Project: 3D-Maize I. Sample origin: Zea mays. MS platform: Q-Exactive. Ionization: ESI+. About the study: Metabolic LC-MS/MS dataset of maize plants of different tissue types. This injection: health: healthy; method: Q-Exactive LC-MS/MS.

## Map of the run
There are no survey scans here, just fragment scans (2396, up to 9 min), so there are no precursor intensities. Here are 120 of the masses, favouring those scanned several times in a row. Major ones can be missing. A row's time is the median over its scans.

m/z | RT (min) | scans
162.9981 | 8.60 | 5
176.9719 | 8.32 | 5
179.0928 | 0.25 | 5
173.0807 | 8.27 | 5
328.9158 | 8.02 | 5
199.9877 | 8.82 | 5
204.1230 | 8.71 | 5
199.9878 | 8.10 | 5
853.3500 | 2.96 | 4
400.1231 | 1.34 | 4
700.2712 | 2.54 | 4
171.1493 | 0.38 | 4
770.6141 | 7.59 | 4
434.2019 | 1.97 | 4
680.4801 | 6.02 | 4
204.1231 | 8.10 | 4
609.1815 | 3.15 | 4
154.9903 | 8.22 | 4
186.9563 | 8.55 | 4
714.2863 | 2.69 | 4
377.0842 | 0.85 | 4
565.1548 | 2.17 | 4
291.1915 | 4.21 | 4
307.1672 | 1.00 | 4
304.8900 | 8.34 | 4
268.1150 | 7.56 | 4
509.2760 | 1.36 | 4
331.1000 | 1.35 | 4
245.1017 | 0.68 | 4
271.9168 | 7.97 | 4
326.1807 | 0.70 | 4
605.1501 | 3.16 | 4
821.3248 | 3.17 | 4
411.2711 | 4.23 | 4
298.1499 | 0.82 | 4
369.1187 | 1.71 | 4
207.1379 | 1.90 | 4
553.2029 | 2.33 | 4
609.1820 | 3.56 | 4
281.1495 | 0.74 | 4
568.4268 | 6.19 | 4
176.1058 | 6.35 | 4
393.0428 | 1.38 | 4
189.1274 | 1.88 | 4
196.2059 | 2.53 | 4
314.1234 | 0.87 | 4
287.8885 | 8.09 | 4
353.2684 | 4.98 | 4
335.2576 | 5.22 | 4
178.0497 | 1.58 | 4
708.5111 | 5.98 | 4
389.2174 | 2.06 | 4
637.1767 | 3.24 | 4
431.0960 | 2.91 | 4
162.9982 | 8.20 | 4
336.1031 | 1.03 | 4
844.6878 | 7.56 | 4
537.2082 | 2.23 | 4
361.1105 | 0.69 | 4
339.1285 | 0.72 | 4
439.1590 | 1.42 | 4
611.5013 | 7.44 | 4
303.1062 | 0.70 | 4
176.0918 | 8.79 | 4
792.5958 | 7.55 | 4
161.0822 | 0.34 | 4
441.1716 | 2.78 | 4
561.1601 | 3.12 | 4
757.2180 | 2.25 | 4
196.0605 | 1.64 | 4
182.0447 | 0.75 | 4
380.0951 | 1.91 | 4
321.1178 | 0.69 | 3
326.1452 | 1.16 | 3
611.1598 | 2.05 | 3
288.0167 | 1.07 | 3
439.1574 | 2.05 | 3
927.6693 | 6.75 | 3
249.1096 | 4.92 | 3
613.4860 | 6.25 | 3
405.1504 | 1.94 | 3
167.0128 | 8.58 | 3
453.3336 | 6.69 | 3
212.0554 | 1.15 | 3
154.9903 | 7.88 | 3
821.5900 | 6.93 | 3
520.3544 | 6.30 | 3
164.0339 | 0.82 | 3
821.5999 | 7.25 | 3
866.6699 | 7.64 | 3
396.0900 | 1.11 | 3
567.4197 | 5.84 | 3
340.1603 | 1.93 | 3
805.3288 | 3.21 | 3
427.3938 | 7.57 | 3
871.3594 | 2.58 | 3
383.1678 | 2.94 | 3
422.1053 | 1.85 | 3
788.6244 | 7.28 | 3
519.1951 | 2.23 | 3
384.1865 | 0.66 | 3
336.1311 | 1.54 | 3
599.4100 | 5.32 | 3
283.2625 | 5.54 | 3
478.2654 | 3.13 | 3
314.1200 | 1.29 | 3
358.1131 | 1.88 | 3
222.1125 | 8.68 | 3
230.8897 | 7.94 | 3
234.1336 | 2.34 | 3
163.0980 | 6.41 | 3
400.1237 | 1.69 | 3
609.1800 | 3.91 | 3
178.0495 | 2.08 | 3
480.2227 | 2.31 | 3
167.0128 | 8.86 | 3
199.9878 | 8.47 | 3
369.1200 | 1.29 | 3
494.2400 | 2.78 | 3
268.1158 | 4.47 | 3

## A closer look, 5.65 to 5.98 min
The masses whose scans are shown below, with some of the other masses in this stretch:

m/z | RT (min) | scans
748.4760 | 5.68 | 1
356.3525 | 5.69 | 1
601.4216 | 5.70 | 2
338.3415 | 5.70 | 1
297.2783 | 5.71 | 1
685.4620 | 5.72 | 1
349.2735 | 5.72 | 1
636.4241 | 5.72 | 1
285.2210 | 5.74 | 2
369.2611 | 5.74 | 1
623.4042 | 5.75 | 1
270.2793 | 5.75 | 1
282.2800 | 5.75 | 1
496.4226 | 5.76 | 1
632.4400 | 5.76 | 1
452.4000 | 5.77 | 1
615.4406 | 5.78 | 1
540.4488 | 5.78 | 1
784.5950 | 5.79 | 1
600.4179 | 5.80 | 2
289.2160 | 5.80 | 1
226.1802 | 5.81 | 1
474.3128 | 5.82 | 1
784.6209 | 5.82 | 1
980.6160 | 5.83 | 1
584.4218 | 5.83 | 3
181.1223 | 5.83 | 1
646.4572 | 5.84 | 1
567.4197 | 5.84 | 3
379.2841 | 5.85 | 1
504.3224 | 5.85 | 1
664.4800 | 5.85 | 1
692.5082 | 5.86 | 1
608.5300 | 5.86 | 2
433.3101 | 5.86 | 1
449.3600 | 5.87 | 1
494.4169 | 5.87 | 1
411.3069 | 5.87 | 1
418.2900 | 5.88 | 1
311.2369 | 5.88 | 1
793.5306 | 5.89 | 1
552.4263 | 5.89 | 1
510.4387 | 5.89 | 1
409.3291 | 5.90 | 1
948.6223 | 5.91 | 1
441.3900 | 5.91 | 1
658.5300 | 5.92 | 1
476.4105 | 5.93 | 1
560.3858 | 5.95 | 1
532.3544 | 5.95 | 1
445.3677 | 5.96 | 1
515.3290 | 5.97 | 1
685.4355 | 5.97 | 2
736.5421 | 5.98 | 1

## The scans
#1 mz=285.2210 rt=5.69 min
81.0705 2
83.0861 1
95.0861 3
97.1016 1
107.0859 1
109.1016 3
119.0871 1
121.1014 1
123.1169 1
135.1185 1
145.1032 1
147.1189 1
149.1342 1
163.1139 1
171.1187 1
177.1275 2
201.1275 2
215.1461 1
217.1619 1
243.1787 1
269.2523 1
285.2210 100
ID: Composition C20H29O+; not identified further. (p = 0.98).
Assigned peaks: 81.0705: C6H9+; 83.0861: C6H11+; 95.0861: C7H11+ loss of C13H18O; 97.1016: C7H13+ loss of C13H16O; 107.0859: C8H11+ loss of C12H18O; 109.1016: C8H13+ loss of C12H16O; 121.1014: C9H13+ loss of C11H16O; 123.1169: C9H15+ loss of C11H14O; 177.1275: C12H17O+ loss of C8H12; 201.1275: C14H17O+ loss of C6H12; 285.2210: C20H29O+ precursor

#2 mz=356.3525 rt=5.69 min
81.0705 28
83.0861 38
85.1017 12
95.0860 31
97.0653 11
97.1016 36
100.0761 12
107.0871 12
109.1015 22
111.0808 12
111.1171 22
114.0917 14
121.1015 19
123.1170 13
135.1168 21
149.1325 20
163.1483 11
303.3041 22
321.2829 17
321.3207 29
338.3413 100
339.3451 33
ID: Ion C22H46NO2+, likely [M+H]+ of C22H45NO2; structure open. (p = 0.89). Class: Fatty Acyls.
Assigned peaks: 81.0705: C6H9+; 83.0861: C6H11+; 85.1017: C6H13+; 95.0860: C7H11+; 97.0653: C6H9O+; 97.1016: C7H13+; 100.0761: C5H10NO+; 109.1015: C8H13+; 111.0808: C7H11O+; 111.1171: C8H15+; 114.0917: C6H12NO+; 121.1015: C9H13+; 123.1170: C9H15+; 135.1168: C10H15+; 149.1325: C11H17+; 163.1483: C12H19+; 303.3041: C22H39+ loss of 2 H2O + NH3; 338.3413: C22H44NO+ loss of H2O

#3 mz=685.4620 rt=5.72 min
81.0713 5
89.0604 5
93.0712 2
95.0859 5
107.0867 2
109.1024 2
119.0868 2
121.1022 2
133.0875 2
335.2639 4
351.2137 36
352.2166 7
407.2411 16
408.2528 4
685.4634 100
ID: Ion C39H66NaO8+, likely [M+Na]+ of C39H66O8; structure open. (p = 0.75).
Assigned peaks: 95.0859: C7H11+; 107.0867: C8H11+; 121.1022: C9H13+; 351.2137: C18H32NaO5+; 407.2411: C21H36NaO6+; 408.2528: C23H36O6+•; 685.4634: C39H66NaO8+ precursor

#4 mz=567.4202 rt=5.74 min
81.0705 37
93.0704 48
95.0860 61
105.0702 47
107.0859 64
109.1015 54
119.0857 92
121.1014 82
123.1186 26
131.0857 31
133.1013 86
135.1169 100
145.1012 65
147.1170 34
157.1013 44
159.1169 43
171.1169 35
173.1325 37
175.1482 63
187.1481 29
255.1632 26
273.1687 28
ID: Ion C40H55O2+, likely [M+H]+ of C40H54O2; structure open. (p = 0.84). Class: Prenol lipids.
Assigned peaks: 81.0705: C6H9+; 93.0704: C7H9+; 95.0860: C7H11+; 105.0702: C8H9+; 107.0859: C8H11+; 109.1015: C8H13+; 119.0857: C9H11+; 121.1014: C9H13+; 131.0857: C10H11+; 133.1013: C10H13+; 135.1169: C10H15+; 145.1012: C11H13+; 147.1170: C11H15+; 157.1013: C12H13+; 159.1169: C12H15+; 171.1169: C13H15+; 173.1325: C13H17+; 175.1482: C13H19+; 187.1481: C14H19+
Ranked candidates for C40H54O2 [M+H]+: Diatoxanthin, CC(C#CC1=C(C)CC(O)CC1(C)C)=CC=CC(C)=CC=CC=C(C)C=CC=C(C)C=CC1=C(C)CC(O)CC1(C)C, p=0.11; other, p=0.89

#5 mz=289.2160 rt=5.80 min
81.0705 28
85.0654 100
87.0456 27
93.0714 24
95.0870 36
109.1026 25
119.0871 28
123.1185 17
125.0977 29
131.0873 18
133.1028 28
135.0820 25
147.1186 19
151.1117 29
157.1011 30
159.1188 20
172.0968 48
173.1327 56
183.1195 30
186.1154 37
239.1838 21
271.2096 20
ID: Small ions: 173.1327 C13H17+, 157.1011 C12H13+, 85.0654 C5H9O+, 81.0705 C6H9+. No formula scored well. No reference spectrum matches.

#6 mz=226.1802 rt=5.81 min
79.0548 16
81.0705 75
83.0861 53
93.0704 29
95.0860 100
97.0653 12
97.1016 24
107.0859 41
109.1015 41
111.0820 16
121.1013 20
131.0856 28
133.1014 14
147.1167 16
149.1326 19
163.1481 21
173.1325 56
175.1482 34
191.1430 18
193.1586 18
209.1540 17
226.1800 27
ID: Composition C13H24NO2+; not identified further. (p = 1.00).
Assigned peaks: 79.0548: C6H7+ loss of C7H17NO2; 81.0705: C6H9+ loss of C7H15NO2; 83.0861: C6H11+ loss of C7H13NO2; 93.0704: C7H9+ loss of C6H15NO2; 95.0860: C7H11+ loss of C6H13NO2; 97.0653: C6H9O+ loss of C7H15NO; 97.1016: C7H13+ loss of C6H11NO2; 107.0859: C8H11+ loss of C5H13NO2; 109.1015: C8H13+ loss of C5H11NO2; 121.1013: C9H13+ loss of C4H11NO2; 131.0856: C10H11+; 133.1014: C10H13+; 147.1167: C11H15+; 149.1326: C11H17+ loss of C2H7NO2; 163.1481: C12H19+ loss of CH5NO2; 173.1325: C13H17+ loss of 2 H2O + NH3; 191.1430: C13H19O+ loss of H2O + NH3; 209.1540: C13H21O2+ loss of NH3; 226.1800: C13H24NO2+ precursor

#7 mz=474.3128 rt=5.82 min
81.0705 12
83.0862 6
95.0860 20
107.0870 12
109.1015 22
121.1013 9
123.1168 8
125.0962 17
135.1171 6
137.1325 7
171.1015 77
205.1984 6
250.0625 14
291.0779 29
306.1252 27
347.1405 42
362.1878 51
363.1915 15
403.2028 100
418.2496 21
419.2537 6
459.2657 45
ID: Best ion formula, uncertain: C28H45NO3P+. A better scan would help confirm this.

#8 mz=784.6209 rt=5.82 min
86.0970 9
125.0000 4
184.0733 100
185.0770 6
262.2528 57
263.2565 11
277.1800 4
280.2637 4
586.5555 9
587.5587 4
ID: Formula only (level 4): ion C45H87NO7P+; adduct uncertain.
Assigned peaks: 86.0970: C5H12N+; 125.0000: C2H6O4P+; 184.0733: C5H15NO4P+; 262.2528: C18H32N+; 277.1800: C17H25O3+; 280.2637: C18H34NO+; 586.5555: C39H72NO2+ loss of C6H15O5P; 587.5587: C43H71+

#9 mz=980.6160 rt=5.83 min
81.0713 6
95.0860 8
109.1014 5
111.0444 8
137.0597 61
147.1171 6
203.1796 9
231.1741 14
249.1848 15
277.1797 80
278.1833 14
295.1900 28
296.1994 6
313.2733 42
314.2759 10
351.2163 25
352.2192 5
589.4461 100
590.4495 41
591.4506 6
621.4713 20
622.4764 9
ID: Small ions: 147.1171 C11H15+, 111.0444 C6H7O2+, 109.1014 C8H13+, 95.0860 C7H11+. No formula scored well. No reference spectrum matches.

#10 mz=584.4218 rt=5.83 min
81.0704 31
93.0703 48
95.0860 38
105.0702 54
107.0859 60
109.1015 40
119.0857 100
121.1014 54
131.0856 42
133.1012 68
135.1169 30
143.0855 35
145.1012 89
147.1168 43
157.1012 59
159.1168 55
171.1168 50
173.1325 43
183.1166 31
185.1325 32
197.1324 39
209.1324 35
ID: Small ions: 173.1325 C13H17+, 171.1168 C13H15+, 159.1168 C12H15+, 157.1012 C12H13+, 147.1168 C11H15+, 145.1012 C11H13+, 143.0855 C11H11+, 135.1169 C10H15+, 133.1012 C10H13+, 131.0856 C10H11+, 121.1014 C9H13+, 119.0857 C9H11+, 109.1015 C8H13+, 107.0859 C8H11+, 105.0702 C8H9+, 95.0860 C7H11+, 93.0703 C7H9+, 81.0704 C6H9+. Ranked ion formulas (unconfirmed): C36H59NO3P+, score 0.10. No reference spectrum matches.

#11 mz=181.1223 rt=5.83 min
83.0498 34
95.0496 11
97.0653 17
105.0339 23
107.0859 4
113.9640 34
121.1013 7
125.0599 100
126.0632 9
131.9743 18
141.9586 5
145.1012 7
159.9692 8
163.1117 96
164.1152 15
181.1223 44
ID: Ion C11H17O2+, likely [M+H]+ of C11H16O2; structure open. (p = 0.92).
Assigned peaks: 83.0498: C5H7O+ loss of C6H10O; 95.0496: C6H7O+ loss of C5H10O; 97.0653: C6H9O+ loss of C5H8O; 107.0859: C8H11+ loss of C3H6O2; 121.1013: C9H13+ loss of C2H4O2; 125.0599: C7H9O2+ loss of C4H8; 145.1012: C11H13+ loss of 2 H2O; 163.1117: C11H15O+ loss of H2O; 181.1223: C11H17O2+ precursor

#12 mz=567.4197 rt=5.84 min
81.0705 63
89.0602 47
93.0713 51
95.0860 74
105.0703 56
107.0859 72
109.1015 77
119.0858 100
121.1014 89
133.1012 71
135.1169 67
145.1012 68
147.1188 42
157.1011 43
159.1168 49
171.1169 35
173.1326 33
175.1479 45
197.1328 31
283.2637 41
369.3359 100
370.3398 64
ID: Ion C40H55O2+, likely [M+H]+ of C40H54O2; structure open. (p = 0.81). Class: Prenol lipids.
Assigned peaks: 81.0705: C6H9+; 95.0860: C7H11+; 105.0703: C8H9+; 107.0859: C8H11+; 109.1015: C8H13+; 119.0858: C9H11+; 121.1014: C9H13+; 133.1012: C10H13+; 135.1169: C10H15+; 145.1012: C11H13+; 157.1011: C12H13+; 159.1168: C12H15+; 171.1169: C13H15+; 173.1326: C13H17+; 175.1479: C13H19+; 197.1328: C15H17+; 283.2637: C18H35O2+
Ranked candidates for C40H54O2 [M+H]+: Diatoxanthin, CC(C#CC1=C(C)CC(O)CC1(C)C)=CC=CC(C)=CC=CC=C(C)C=CC=C(C)C=CC1=C(C)CC(O)CC1(C)C, p=0.10; other, p=0.90

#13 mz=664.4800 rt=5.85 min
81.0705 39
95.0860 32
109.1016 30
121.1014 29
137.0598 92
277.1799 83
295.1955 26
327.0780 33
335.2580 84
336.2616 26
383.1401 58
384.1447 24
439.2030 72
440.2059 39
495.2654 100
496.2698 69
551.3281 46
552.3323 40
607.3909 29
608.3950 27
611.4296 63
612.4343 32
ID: Small ions: 121.1014 C9H13+, 109.1016 C8H13+, 95.0860 C7H11+, 81.0705 C6H9+. No formula scored well. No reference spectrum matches.

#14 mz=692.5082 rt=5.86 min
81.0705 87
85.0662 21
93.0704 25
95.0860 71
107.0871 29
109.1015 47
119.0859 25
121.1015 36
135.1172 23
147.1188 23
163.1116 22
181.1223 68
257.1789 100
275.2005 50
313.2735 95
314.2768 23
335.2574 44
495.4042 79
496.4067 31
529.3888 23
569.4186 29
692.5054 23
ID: Small ions: 135.1172 C10H15+, 121.1015 C9H13+, 119.0859 C9H11+, 109.1015 C8H13+, 95.0860 C7H11+, 93.0704 C7H9+, 81.0705 C6H9+. No formula scored well. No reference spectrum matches.

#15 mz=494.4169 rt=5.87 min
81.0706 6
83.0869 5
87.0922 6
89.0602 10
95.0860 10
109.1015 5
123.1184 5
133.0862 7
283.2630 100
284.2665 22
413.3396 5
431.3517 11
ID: Small ions: 133.0862 C6H13O3+, 95.0860 C7H11+, 89.0602 C4H9O2+, 87.0922 C4H11N2+, 81.0706 C6H9+. No formula scored well. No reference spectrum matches.

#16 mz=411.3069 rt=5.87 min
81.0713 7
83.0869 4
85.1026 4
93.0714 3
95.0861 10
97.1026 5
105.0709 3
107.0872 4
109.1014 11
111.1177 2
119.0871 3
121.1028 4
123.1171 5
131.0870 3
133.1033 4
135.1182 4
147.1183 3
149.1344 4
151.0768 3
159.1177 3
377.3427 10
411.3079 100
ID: Small ions: 159.1177 C12H15+, 123.1171 C9H15+, 111.1177 C8H15+, 109.1014 C8H13+, 95.0861 C7H11+. No formula scored well. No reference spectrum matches.

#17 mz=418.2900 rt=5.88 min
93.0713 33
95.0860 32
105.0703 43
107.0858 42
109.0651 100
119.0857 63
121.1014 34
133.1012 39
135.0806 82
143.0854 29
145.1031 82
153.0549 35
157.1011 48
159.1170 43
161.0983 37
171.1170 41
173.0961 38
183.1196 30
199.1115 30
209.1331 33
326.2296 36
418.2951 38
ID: Small ions: 171.1170 C13H15+, 159.1170 C12H15+, 157.1011 C12H13+, 153.0549 C8H9O3+, 143.0854 C11H11+, 133.1012 C10H13+, 121.1014 C9H13+, 119.0857 C9H11+, 109.0651 C7H9O+, 107.0858 C8H11+, 105.0703 C8H9+, 95.0860 C7H11+. No formula scored well. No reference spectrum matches.

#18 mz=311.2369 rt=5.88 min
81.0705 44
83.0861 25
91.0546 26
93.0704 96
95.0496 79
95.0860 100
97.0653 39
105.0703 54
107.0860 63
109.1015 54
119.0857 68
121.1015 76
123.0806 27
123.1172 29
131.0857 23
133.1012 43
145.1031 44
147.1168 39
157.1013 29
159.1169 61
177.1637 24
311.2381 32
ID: Composition C22H31O+; not identified further. (p = 0.99).
Assigned peaks: 81.0705: C6H9+; 83.0861: C6H11+; 91.0546: C7H7+; 93.0704: C7H9+; 95.0496: C6H7O+; 95.0860: C7H11+; 97.0653: C6H9O+; 105.0703: C8H9+; 107.0860: C8H11+; 109.1015: C8H13+; 119.0857: C9H11+ loss of C13H20O; 121.1015: C9H13+ loss of C13H18O; 123.0806: C8H11O+ loss of C14H20; 123.1172: C9H15+ loss of C13H16O; 131.0857: C10H11+ loss of C12H20O; 133.1012: C10H13+ loss of C12H18O; 147.1168: C11H15+ loss of C11H16O; 157.1013: C12H13+ loss of C10H18O; 159.1169: C12H15+ loss of C10H16O; 177.1637: C13H21+ loss of C9H10O; 311.2381: C22H31O+ precursor
Ranked candidates: Desogestrel, C#CC1(O)CCC2C3CCC4=CCCCC4C3C(=C)CC21CC as [M+H]+, p=0.07; CC(C=CC=C(C)C1=CC2=C(C)CCCC2(C)CCC1)=CC=O as [M+H]+, p=0.07; CC(C=CC=C(C)C1=CC2=C(CCC1)CCCC2(C)C)=CC=O as [M+H]+, p=0.06; CC12Cc3cocc3CC1CCC1C2CCC2(C)C1CCC2(C)O as [M+H-H2O]+, p=0.04; other, p=0.76

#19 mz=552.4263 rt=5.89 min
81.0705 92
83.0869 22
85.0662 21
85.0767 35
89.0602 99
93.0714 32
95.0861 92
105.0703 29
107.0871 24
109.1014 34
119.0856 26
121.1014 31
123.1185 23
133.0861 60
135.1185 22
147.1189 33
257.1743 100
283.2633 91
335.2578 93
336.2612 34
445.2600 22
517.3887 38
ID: Best ion formula, uncertain: C32H58NO6+. (p = 0.66).
Assigned peaks: 81.0705: C6H9+; 95.0861: C7H11+; 105.0703: C8H9+; 109.1014: C8H13+; 119.0856: C9H11+; 121.1014: C9H13+; 257.1743: C14H25O4+; 283.2633: C18H35O2+; 335.2578: C21H35O3+; 517.3887: C32H53O5+ loss of H2O + NH3

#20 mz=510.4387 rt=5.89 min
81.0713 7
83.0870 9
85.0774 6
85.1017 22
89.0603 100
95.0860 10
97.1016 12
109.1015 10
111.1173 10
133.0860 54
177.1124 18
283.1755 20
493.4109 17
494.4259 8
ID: Ion C27H60NO7+, likely [M+NH4]+ of C27H56O7; structure open. (p = 0.96). Class: Organooxygen compounds.
Assigned peaks: 85.1017: C6H13+; 95.0860: C7H11+; 97.1016: C7H13+; 109.1015: C8H13+; 111.1173: C8H15+; 283.1755: C12H27O7+; 493.4109: C27H57O7+ loss of NH3
Ranked candidates for C27H56O7 [M+NH4]+: CCCCCCCCCCCCCCCOCCOCCOCCOCCOCCOCCO, p=0.50; other, p=0.50

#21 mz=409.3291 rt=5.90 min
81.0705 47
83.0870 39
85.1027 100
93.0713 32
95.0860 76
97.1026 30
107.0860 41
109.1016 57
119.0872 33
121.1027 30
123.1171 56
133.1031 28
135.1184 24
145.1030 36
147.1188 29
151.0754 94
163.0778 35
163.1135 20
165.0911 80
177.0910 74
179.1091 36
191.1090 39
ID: Best ion formula, uncertain: C25H45O4+. A better scan would help confirm this.

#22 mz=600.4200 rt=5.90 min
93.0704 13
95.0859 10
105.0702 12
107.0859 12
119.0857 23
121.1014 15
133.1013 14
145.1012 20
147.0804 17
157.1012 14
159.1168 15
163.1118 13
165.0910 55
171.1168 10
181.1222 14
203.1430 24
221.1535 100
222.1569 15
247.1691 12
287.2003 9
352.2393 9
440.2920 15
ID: Small ions: 171.1168 C13H15+, 159.1168 C12H15+, 157.1012 C12H13+, 145.1012 C11H13+, 133.1013 C10H13+, 121.1014 C9H13+, 119.0857 C9H11+, 107.0859 C8H11+, 105.0702 C8H9+, 95.0859 C7H11+, 93.0704 C7H9+. No formula scored well. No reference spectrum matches.

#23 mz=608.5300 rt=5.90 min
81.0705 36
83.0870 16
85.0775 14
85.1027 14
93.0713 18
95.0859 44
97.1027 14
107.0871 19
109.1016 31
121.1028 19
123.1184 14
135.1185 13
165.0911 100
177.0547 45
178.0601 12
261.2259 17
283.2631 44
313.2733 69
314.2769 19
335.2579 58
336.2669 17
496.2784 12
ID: Small ions: 109.1016 C8H13+, 95.0859 C7H11+, 81.0705 C6H9+. No formula scored well. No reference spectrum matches.

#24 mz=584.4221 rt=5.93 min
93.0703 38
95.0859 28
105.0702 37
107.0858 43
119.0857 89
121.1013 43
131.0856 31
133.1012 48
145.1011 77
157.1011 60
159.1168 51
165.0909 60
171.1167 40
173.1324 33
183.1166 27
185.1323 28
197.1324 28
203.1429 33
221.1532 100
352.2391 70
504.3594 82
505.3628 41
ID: Small ions: 173.1324 C13H17+, 171.1167 C13H15+, 159.1168 C12H15+, 157.1011 C12H13+, 145.1011 C11H13+, 133.1012 C10H13+, 131.0856 C10H11+, 121.1013 C9H13+, 119.0857 C9H11+, 107.0858 C8H11+, 105.0702 C8H9+, 95.0859 C7H11+, 93.0703 C7H9+. Ranked ion formulas (unconfirmed): C36H59NO3P+, score 0.11. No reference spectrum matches.

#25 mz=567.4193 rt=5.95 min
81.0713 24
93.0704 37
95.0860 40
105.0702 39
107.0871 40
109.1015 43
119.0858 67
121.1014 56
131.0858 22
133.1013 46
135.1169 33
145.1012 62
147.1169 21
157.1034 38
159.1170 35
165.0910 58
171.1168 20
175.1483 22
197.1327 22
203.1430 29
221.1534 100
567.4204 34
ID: Composition C40H55O2+; not identified further. (p = 0.93). Class: Prenol lipids.
Assigned peaks: 93.0704: C7H9+; 95.0860: C7H11+; 105.0702: C8H9+; 109.1015: C8H13+; 119.0858: C9H11+; 121.1014: C9H13+; 131.0858: C10H11+; 133.1013: C10H13+; 135.1169: C10H15+; 145.1012: C11H13+; 147.1169: C11H15+; 159.1170: C12H15+; 165.0910: C10H13O2+; 171.1168: C13H15+; 175.1483: C13H19+; 197.1327: C15H17+; 203.1430: C14H19O+; 221.1534: C14H21O2+; 567.4204: C40H55O2+ precursor

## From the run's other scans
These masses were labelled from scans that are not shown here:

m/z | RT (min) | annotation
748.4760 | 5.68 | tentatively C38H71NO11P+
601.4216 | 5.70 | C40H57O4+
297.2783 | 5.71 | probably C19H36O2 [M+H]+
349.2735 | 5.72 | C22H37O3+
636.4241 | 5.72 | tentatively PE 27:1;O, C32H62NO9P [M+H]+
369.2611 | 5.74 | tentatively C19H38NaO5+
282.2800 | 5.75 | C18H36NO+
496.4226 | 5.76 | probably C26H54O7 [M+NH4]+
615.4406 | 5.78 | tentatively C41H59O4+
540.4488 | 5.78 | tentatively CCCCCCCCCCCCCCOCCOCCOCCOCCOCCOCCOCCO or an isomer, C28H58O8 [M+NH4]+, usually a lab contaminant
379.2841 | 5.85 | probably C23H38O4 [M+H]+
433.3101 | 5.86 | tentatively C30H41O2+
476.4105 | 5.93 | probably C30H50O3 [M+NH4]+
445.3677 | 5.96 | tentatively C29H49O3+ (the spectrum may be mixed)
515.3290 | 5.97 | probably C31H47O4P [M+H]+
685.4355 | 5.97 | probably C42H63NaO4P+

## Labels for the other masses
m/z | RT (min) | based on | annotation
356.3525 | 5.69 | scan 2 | probably C22H45NO2 [M+H]+
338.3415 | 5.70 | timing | probably [M+H-H2O]+ of the molecule that gives 356.3525 (C22H45NO2)
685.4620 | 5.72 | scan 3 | probably C39H66O8 [M+Na]+
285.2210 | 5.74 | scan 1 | C20H29O+
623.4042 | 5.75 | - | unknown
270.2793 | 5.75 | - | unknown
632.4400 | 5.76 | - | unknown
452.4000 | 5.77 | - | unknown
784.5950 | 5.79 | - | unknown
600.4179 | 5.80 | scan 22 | unknown
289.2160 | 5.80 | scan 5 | unknown
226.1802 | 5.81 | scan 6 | C13H24NO2+
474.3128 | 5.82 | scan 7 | tentatively C28H45NO3P+
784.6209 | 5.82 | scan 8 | C45H87NO7P+
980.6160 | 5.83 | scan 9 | unknown
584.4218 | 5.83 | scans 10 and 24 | unknown
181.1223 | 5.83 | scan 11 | probably C11H16O2 [M+H]+
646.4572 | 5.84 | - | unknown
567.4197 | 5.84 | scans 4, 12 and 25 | probably C40H54O2 [M+H]+
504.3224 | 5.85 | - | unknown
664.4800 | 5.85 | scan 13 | unknown
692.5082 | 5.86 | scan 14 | unknown
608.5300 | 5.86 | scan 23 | unknown
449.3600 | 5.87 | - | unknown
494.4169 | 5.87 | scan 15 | unknown
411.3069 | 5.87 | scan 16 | unknown
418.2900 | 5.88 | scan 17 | unknown
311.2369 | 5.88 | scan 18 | C22H31O+
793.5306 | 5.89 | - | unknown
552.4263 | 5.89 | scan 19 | tentatively C32H58NO6+
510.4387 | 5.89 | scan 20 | probably C27H56O7 [M+NH4]+
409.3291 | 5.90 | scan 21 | tentatively C25H45O4+
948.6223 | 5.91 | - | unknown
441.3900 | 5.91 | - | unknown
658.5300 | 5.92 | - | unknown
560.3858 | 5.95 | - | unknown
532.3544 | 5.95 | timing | probably [M+NH4]+ of the molecule that gives 515.3290 (C31H47O4P)
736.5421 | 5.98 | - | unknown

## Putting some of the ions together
- At 5.69 min, 2 masses probably come from one molecule, C22H45NO2: 356.3525 [M+H]+ and 338.3415 [M+H-H2O]+.
- At 5.97 min, 2 masses probably come from one molecule, C31H47O4P: 515.3290 [M+H]+ and 532.3544 [M+NH4]+.